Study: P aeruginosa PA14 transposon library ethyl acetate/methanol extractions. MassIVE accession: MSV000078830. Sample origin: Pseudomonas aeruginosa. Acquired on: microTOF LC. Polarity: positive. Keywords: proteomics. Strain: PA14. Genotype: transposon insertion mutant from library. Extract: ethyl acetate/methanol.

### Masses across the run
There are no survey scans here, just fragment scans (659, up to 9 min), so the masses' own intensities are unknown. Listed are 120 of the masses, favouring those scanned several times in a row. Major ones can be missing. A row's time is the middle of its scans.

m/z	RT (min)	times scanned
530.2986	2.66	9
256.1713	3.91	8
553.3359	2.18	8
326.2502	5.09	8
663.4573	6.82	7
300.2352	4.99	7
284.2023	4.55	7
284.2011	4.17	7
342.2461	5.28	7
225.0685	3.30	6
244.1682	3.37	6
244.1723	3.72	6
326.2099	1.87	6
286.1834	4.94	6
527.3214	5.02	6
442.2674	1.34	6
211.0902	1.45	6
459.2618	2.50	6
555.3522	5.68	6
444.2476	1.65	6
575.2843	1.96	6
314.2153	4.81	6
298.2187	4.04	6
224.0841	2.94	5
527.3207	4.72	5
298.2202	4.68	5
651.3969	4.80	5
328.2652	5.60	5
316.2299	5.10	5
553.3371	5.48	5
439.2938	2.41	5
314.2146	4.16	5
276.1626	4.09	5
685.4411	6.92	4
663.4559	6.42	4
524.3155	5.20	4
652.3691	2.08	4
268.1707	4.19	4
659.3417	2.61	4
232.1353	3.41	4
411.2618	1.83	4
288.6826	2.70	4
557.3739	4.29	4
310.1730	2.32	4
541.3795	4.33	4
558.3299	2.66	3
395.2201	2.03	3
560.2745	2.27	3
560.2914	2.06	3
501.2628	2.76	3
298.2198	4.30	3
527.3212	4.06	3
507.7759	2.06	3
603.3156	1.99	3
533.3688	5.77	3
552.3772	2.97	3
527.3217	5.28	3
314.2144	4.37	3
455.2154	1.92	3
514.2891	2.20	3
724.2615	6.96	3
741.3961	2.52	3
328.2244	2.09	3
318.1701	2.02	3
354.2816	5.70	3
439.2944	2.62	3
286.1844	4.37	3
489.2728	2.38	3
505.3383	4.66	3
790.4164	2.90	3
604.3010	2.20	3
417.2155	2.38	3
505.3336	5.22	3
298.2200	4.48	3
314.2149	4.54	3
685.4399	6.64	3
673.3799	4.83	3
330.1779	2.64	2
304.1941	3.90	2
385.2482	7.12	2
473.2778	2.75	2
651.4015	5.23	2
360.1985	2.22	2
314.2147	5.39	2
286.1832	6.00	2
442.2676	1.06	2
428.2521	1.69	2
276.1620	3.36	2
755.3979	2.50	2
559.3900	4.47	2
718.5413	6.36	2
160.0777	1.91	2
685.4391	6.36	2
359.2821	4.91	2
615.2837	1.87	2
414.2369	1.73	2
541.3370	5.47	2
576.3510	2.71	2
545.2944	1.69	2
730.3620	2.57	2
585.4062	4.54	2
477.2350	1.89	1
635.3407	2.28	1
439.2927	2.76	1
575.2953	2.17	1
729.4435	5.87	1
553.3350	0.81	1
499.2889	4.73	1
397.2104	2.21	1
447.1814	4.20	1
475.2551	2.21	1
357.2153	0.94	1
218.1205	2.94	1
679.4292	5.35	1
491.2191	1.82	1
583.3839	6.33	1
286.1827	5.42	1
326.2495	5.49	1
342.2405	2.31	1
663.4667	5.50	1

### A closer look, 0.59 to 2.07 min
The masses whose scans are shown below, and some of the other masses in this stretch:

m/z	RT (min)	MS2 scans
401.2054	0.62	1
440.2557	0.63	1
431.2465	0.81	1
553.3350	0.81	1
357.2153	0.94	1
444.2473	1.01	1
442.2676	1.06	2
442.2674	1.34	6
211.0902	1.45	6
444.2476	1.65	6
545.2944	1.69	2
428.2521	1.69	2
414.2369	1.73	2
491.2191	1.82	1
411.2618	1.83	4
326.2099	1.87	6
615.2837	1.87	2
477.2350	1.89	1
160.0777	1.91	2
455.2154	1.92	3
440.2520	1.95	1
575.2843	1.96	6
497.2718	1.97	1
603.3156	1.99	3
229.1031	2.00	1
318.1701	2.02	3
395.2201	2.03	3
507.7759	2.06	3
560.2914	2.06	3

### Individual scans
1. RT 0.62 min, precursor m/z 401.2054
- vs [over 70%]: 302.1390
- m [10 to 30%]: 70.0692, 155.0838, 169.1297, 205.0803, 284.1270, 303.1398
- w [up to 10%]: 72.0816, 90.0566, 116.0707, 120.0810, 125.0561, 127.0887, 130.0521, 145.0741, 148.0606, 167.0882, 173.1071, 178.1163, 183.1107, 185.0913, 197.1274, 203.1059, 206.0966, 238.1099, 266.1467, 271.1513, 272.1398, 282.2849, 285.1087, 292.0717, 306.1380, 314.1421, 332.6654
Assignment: Likely formula C17H28N4O7 ([M+H]+, ion C17H29N4O7+). This scan alone may not settle the call. Confidence 0.82.
Ranked candidates for C17H28N4O7 [M+H]+: CC(C)C(N)C(=O)N1CCCC1C(=O)NCC(=O)NC(CCC(=O)O)C(=O)O (in silico) 0.16 | other 0.84
Peaks: 72.0816 C4H10N+ | 90.0566 C3H8NO2+ | 116.0707 C5H10NO2+ | 120.0810 C8H10N+ | 125.0561 C2H9N2O4+ | 148.0606 C5H10NO4+ | 155.0838 C12H11+ | 173.1071 C11H13N2+ | 185.0913 C8H13N2O3+ | 197.1274 C10H17N2O2+ | 203.1059 C13H15O2+ | 205.0803 C7H13N2O5+ | 206.0966 C15H12N+ | 272.1398 C15H18N3O2+ | 285.1087 C12H17N2O6+

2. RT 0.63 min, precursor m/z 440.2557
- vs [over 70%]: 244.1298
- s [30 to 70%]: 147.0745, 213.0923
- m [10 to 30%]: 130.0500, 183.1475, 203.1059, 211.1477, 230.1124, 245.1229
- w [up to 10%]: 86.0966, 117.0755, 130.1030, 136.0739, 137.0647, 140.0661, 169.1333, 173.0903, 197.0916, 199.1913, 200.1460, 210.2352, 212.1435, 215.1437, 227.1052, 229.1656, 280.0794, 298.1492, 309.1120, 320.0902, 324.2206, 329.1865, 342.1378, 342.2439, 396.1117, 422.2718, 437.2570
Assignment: Likely formula C20H33N5O6 ([M+H]+, ion C20H34N5O6+). This scan alone may not settle the call. Confidence 0.76.
Ranked candidates for C20H33N5O6 [M+H]+: CC(C)C(NC(=O)C1CCCN1)C(=O)N1CCCC1C(=O)NC(CCC(N)=O)C(=O)O (in silico) 0.17 | other 0.83
Peaks: 86.0966 C5H12N+ | 130.0500 C5H8NO3+ | 169.1333 C9H17N2O+ | 197.0916 C9H13N2O3+ | 199.1913 C10H23N4+ | 203.1059 C13H15O2+ | 211.1477 C16H19+ | 212.1435 C15H18N+ | 213.0923 C14H13O2+ | 215.1437 C15H19O+ | 229.1656 C10H21N4O2+ | 230.1124 C9H16N3O4+ | 244.1298 C10H18N3O4+ | 245.1229 C9H17N4O4+ | 280.0794 C13H14NO6+ | 298.1492 C12H20N5O4+ | 329.1865 C19H25N2O3+ | 342.1378 C13H20N5O6+ (C7H14 lost)

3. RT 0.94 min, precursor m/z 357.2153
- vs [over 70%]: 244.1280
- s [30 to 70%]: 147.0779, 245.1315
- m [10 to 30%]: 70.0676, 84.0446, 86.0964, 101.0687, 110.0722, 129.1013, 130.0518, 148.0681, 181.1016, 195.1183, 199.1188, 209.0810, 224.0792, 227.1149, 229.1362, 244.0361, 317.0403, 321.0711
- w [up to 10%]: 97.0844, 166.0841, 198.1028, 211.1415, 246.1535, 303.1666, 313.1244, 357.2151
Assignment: Likely formula C16H28N4O5 ([M+H]+, ion C16H29N4O5+). This scan alone may not settle the call. Confidence 0.90.
Ranked candidates for C16H28N4O5 [M+H]+: Ile-Pro-Gln, CCC(C)C(N)C(=O)N1CCCC1C(=O)NC(CCC(N)=O)C(=O)O 0.10 | Leu-Pro-Gln, CC(C)CC(N)C(=O)N1CCCC1C(=O)NC(CCC(N)=O)C(=O)O 0.07 | other 0.83
Peaks: 84.0446 C4H6NO+ | 86.0964 C5H12N+ | 110.0722 C5H8N3+ | 129.1013 C6H13N2O+ | 147.0779 C5H11N2O3+ | 181.1016 C14H13+ | 199.1188 C8H15N4O2+ | 209.0810 C11H13O4+ | 211.1415 C6H19N4O4+ | 227.1149 C9H15N4O3+ | 229.1362 C14H17N2O+ | 244.1280 C10H18N3O4+ | 303.1666 C12H23N4O5+ (C4H6 lost) | 357.2151 C16H29N4O5+ precursor

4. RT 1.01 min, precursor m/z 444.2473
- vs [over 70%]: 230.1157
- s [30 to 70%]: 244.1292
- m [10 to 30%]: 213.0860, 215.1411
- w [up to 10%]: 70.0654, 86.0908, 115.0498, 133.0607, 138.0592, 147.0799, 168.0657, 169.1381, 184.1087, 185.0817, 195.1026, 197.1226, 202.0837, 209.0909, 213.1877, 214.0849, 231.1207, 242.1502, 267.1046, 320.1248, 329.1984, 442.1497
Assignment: Likely formula C19H33N5O7 ([M+H]+, ion C19H34N5O7+). This scan alone may not settle the call. Confidence 0.73.
Ranked candidates for C19H33N5O7 [M+H]+: CC(C)C(NC(=O)C1CCCN1C(=O)C(NC(=O)C(N)CCC(N)=O)C(C)O)C(=O)O (in silico) 0.10 | other 0.90
Peaks: 70.0654 C4H8N+ | 115.0498 C4H7N2O2+ | 133.0607 C4H9N2O3+ | 147.0799 C10H11O+ | 168.0657 C8H10NO3+ | 184.1087 C8H14N3O2+ | 195.1026 C11H15O3+ | 197.1226 C5H17N4O4+ | 209.0909 C10H13N2O3+ | 213.0860 C9H13N2O4+ | 242.1502 C11H20N3O3+ | 244.1292 C10H18N3O4+

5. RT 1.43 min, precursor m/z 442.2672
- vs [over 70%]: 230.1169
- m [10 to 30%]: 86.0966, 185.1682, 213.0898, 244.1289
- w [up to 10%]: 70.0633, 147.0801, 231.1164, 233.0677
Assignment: Likely formula C20H35N5O6 ([M+H]+, ion C20H36N5O6+). Confidence 0.83.
Ranked candidates for C20H35N5O6 [M+H]+: CCC(C)C(N)C(=O)NC(C(=O)N1CCCC1C(=O)NC(CC(N)=O)C(=O)O)C(C)C (in silico) 0.06 | CC(C)CC(N)C(=O)NC(C(=O)N1CCCC1C(=O)NC(CC(N)=O)C(=O)O)C(C)C (in silico) 0.04 | other 0.90
Peaks: 70.0633 C4H8N+ | 86.0966 C5H12N+ | 147.0801 C10H11O+ | 213.0898 C14H13O2+ | 230.1169 C14H16NO2+ | 233.0677 C10H9N4O3+ | 244.1289 C10H18N3O4+

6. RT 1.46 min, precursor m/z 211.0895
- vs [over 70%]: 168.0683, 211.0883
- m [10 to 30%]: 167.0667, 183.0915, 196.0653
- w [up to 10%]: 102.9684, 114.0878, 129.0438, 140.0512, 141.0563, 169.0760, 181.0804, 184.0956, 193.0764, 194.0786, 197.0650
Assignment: Likely Pyocyanin, C[n+]1c2ccccc2nc2c([O-])cccc21 (C13H10N2O, [M+H]+). Confidence 0.88.
Ranked candidates for C13H10N2O [M+H]+: Pyocyanin, C[n+]1c2ccccc2nc2c([O-])cccc21 0.88 | other 0.12
Peaks: 129.0438 C8H5N2+ (C5H6O lost) | 140.0512 C10H6N+ (C3H5NO lost) | 169.0760 C11H9N2+ (C2H2O lost) | 183.0915 C12H11N2+ (CO lost) | 193.0764 C13H9N2+ (H2O lost) | 211.0883 C13H11N2O+ precursor

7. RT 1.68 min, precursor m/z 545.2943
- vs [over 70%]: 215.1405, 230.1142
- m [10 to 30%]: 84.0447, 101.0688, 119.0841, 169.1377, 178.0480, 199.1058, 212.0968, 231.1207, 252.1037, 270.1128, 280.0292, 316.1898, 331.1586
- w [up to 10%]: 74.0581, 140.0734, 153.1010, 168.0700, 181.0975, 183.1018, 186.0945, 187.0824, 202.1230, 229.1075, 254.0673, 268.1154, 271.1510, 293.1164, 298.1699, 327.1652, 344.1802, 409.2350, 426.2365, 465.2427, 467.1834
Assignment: Likely formula C23H40N6O9 ([M+H]+, ion C23H41N6O9+). This scan alone may not settle the call. Confidence 0.90.
Ranked candidates for C23H40N6O9 [M+H]+: CC(C)C(NC(=O)C1CCCN1C(=O)C(NC(=O)C(CCC(N)=O)NC(=O)C(N)C(C)O)C(C)O)C(=O)O (in silico) 0.18 | other 0.82
Peaks: 84.0447 C4H6NO+ | 119.0841 C9H11+ | 181.0975 C9H13N2O2+ | 183.1018 C10H15O3+ | 187.0824 C6H11N4O3+ | 202.1230 C13H16NO+ | 230.1142 C9H16N3O4+ | 252.1037 C16H14NO2+ | 270.1128 C16H16NO3+ | 280.0292 C9H6N5O6+ | 298.1699 C9H24N5O6+ | 426.2365 C19H32N5O6+ | 465.2427 C21H33N6O6+

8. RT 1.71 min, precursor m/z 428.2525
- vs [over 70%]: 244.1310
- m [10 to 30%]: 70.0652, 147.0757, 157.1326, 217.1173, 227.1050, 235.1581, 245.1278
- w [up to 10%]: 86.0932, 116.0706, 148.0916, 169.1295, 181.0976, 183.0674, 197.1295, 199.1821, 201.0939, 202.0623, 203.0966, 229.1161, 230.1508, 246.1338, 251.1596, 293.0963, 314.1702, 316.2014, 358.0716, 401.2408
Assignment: Likely formula C19H33N5O6 ([M+H]+, ion C19H34N5O6+). Confidence 0.88. Class: Polypeptides. This scan alone may not settle the call.
Ranked candidates for C19H33N5O6 [M+H]+: CCC(C)C(NC(=O)C(C)N)C(=O)N1CCCC1C(=O)NC(CCC(N)=O)C(=O)O (in silico) 0.11 | CC(C)CC(NC(=O)C(C)N)C(=O)N1CCCC1C(=O)NC(CCC(N)=O)C(=O)O (in silico) 0.07 | other 0.82
Peaks: 70.0652 C4H8N+ | 116.0706 C5H10NO2+ | 147.0757 C5H11N2O3+ | 157.1326 C8H17N2O+ | 181.0976 C9H13N2O2+ | 183.0674 C10H7N4+ | 197.1295 C10H17N2O2+ | 199.1821 C11H23N2O+ | 202.0623 C10H8N3O2+ | 217.1173 C9H17N2O4+ | 230.1508 C10H20N3O3+ | 244.1310 C10H18N3O4+ | 251.1596 C10H23N2O5+ | 314.1702 C14H24N3O5+ | 401.2408 C18H33N4O6+ (HCN lost)

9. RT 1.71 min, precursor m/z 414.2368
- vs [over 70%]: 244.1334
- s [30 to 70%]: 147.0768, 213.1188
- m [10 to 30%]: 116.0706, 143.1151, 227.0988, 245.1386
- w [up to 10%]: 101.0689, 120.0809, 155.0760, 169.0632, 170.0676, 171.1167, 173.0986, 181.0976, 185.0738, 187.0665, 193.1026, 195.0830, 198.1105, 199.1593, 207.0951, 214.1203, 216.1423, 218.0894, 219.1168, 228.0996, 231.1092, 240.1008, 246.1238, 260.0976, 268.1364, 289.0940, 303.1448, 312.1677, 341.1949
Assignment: Likely formula C18H31N5O6 ([M+H]+, ion C18H32N5O6+). Confidence 0.93. Class: Polypeptides. This scan alone may not settle the call.
Ranked candidates for C18H31N5O6 [M+H]+: CCC(C)C(NC(=O)CN)C(=O)N1CCCC1C(=O)NC(CCC(N)=O)C(=O)O (in silico) 0.11 | CC(C)CC(NC(=O)CN)C(=O)N1CCCC1C(=O)NC(CCC(N)=O)C(=O)O (in silico) 0.07 | other 0.82
Peaks: 116.0706 C5H10NO2+ | 120.0809 C8H10N+ | 147.0768 C5H11N2O3+ | 171.1167 C13H15+ | 181.0976 C9H13N2O2+ | 193.1026 C15H13+ | 213.1188 C5H17N4O5+ | 218.0894 C6H12N5O4+ | 227.0988 C5H15N4O6+ | 231.1092 C8H15N4O4+ | 240.1008 C15H14NO2+ | 244.1334 C15H18NO2+ | 260.0976 C8H14N5O5+ | 303.1448 C15H19N4O3+ | 312.1677 C13H22N5O4+

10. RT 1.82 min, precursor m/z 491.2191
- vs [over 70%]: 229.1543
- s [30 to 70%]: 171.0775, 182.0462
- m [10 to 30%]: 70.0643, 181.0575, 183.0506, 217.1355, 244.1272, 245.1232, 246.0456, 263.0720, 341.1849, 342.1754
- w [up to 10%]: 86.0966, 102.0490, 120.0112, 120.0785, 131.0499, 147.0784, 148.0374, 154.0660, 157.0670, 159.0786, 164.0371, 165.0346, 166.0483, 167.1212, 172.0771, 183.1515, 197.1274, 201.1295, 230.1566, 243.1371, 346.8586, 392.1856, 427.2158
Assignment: Best ion formula, uncertain: C20H35N4O8S+. Confidence 0.64.
Peaks: 70.0643 C4H8N+ | 86.0966 C5H12N+ | 120.0112 C3H6NO2S+ | 131.0499 C9H7O+ | 157.0670 C8H13OS+ | 164.0371 C5H10NO3S+ | 171.0775 C7H11N2O3+ | 197.1274 C10H17N2O2+ | 229.1543 C11H21N2O3+ | 243.1371 C16H19O2+ | 244.1272 C10H18N3O4+ | 342.1754 C17H28NO4S+

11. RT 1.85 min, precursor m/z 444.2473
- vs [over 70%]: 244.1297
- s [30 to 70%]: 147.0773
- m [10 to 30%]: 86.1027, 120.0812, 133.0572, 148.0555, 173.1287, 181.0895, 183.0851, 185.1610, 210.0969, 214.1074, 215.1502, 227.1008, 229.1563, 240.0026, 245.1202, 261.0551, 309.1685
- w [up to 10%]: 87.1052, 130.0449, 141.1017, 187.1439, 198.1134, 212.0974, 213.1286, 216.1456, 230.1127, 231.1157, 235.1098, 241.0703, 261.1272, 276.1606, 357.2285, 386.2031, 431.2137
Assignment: Likely formula C19H33N5O7 ([M+H]+, ion C19H34N5O7+). This scan alone may not settle the call. Confidence 0.85.
Peaks: 120.0812 C8H10N+ | 141.1017 C7H13N2O+ | 147.0773 C5H11N2O3+ | 173.1287 C8H17N2O2+ | 183.0851 C6H15O6+ | 187.1439 C9H19N2O2+ | 198.1134 C10H16NO3+ | 213.1286 C15H17O+ | 215.1502 C9H19N4O2+ | 216.1456 C8H18N5O2+ | 230.1127 C9H16N3O4+ | 244.1297 C10H18N3O4+ | 276.1606 C16H22NO3+ | 386.2031 C16H28N5O6+ (C3H6O lost)

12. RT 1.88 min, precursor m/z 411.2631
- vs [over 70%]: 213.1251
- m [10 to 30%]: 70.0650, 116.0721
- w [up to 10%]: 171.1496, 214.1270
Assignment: Likely CC(C)C(N)C(=O)NC(C(=O)N1CCCC1C(=O)N1CCCC1C(=O)O)C(C)C or a close isomer (C20H34N4O5, [M+H]+). Confidence 0.74. Class: Polypeptides.
Peaks: 70.0650 C4H8N+ | 116.0721 C5H10NO2+ | 171.1496 C9H19N2O+

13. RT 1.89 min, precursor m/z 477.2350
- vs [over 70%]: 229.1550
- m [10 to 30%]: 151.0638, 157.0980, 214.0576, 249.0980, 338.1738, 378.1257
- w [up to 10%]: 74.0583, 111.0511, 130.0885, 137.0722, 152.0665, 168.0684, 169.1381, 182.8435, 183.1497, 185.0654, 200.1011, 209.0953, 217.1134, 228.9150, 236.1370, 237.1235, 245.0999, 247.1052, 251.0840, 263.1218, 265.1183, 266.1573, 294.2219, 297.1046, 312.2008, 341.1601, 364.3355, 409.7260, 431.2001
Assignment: Best ion formula, uncertain: C20H37N4O7S+. This scan alone may not settle the call. Confidence 0.65.
Peaks: 137.0722 C7H9N2O+ | 157.0980 C7H13N2O2+ | 168.0684 C5H14NO3S+ | 183.1497 C10H19N2O+ | 200.1011 C8H14N3O3+ | 229.1550 C11H21N2O3+ | 237.1235 C12H17N2O3+ | 263.1218 C10H19N2O6+ | 265.1183 C13H17N2O4+ | 297.1046 C13H17N2O6+ | 431.2001 C18H31N4O6S+ (C2H6O lost)

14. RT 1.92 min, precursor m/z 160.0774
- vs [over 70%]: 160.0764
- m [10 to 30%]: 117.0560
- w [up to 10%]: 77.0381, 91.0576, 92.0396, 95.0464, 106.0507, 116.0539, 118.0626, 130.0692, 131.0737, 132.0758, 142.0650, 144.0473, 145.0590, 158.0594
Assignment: Likely formula C10H9NO ([M+H]+, ion C10H10NO+).

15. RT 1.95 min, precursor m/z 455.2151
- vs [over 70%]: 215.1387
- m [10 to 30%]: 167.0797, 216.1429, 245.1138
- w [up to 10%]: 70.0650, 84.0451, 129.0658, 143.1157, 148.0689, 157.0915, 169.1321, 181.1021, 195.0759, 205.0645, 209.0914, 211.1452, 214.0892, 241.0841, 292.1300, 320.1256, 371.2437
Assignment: Likely formula C20H30N4O8 ([M+H]+, ion C20H31N4O8+). Confidence 0.88. Class: Polypeptides. This scan alone may not settle the call.
Ranked candidates for C20H30N4O8 [M+H]+: CC(C)C(NC(=O)C1CCCN1C(=O)C(CCC(=O)O)NC(=O)C1CCC(=O)N1)C(=O)O (in silico) 0.18 | other 0.82
Peaks: 70.0650 C4H8N+ | 84.0451 C4H6NO+ | 129.0658 C5H9N2O2+ | 167.0797 C8H11N2O2+ | 169.1321 C9H17N2O+ | 181.1021 C14H13+ | 195.0759 C9H11N2O3+ | 205.0645 C15H9O+ | 209.0914 C10H13N2O3+ | 211.1452 C11H19N2O2+ | 215.1387 C10H19N2O3+ | 245.1138 C10H17N2O5+ | 320.1256 C15H18N3O5+

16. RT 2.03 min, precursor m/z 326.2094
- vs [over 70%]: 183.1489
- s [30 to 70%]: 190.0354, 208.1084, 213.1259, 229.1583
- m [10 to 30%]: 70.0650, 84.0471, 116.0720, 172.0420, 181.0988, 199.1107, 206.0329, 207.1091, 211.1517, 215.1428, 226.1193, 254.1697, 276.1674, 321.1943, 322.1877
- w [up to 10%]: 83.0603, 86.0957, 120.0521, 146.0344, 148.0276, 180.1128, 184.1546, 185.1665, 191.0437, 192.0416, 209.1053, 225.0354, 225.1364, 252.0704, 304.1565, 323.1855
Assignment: Best ion formula, uncertain: C16H28N3O4+. This scan alone may not settle the call. Confidence 0.67.
Ranked candidates for C16H27N3O4 [M+H]+: Ile-Pro-Pro, CCC(C)C(N)C(=O)N1CCCC1C(=O)N1CCCC1C(=O)O 0.20 | Leu-Pro-Pro, CC(C)CC(N)C(=O)N1CCCC1C(=O)N1CCCC1C(=O)O 0.19 | other 0.61
Peaks: 70.0650 C4H8N+ | 83.0603 C4H7N2+ | 86.0957 C5H12N+ | 116.0720 C5H10NO2+ | 146.0344 C7H4N3O+ | 180.1128 C9H14N3O+ | 181.0988 C9H13N2O2+ | 183.1489 C10H19N2O+ | 185.1665 C10H21N2O+ | 199.1107 C14H15O+ | 208.1084 C10H14N3O2+ | 215.1428 C15H19O+ | 226.1193 C10H16N3O3+ | 276.1674 C15H22N3O2+

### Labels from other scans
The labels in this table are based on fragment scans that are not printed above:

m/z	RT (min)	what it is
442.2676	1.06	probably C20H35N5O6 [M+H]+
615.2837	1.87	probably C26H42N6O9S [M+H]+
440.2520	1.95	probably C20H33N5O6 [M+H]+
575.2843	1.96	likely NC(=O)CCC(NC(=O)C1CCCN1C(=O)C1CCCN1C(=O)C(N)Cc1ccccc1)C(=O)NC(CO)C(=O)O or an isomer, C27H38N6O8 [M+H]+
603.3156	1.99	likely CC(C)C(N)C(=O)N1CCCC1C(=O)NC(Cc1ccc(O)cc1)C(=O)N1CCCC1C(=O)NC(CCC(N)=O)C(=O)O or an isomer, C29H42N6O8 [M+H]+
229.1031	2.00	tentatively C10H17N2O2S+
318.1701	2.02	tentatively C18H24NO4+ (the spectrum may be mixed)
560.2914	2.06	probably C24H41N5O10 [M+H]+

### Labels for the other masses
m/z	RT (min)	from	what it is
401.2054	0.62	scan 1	probably C17H28N4O7 [M+H]+
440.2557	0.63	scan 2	probably C20H33N5O6 [M+H]+
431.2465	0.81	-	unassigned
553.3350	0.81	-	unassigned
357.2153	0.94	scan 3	probably C16H28N4O5 [M+H]+
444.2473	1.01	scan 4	probably C19H33N5O7 [M+H]+
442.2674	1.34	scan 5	probably C20H35N5O6 [M+H]+
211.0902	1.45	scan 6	likely Pyocyanin, C13H10N2O [M+H]+
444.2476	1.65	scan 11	probably C19H33N5O7 [M+H]+
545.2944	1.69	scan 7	probably C23H40N6O9 [M+H]+
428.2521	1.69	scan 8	probably C19H33N5O6 [M+H]+
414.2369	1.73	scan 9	probably C18H31N5O6 [M+H]+
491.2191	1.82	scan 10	tentatively C20H35N4O8S+
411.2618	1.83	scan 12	likely CC(C)C(N)C(=O)NC(C(=O)N1CCCC1C(=O)N1CCCC1C(=O)O)C(C)C or an isomer, C20H34N4O5 [M+H]+
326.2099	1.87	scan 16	tentatively C16H28N3O4+
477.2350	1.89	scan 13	tentatively C20H37N4O7S+
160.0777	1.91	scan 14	probably C10H9NO [M+H]+
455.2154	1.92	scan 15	probably C20H30N4O8 [M+H]+
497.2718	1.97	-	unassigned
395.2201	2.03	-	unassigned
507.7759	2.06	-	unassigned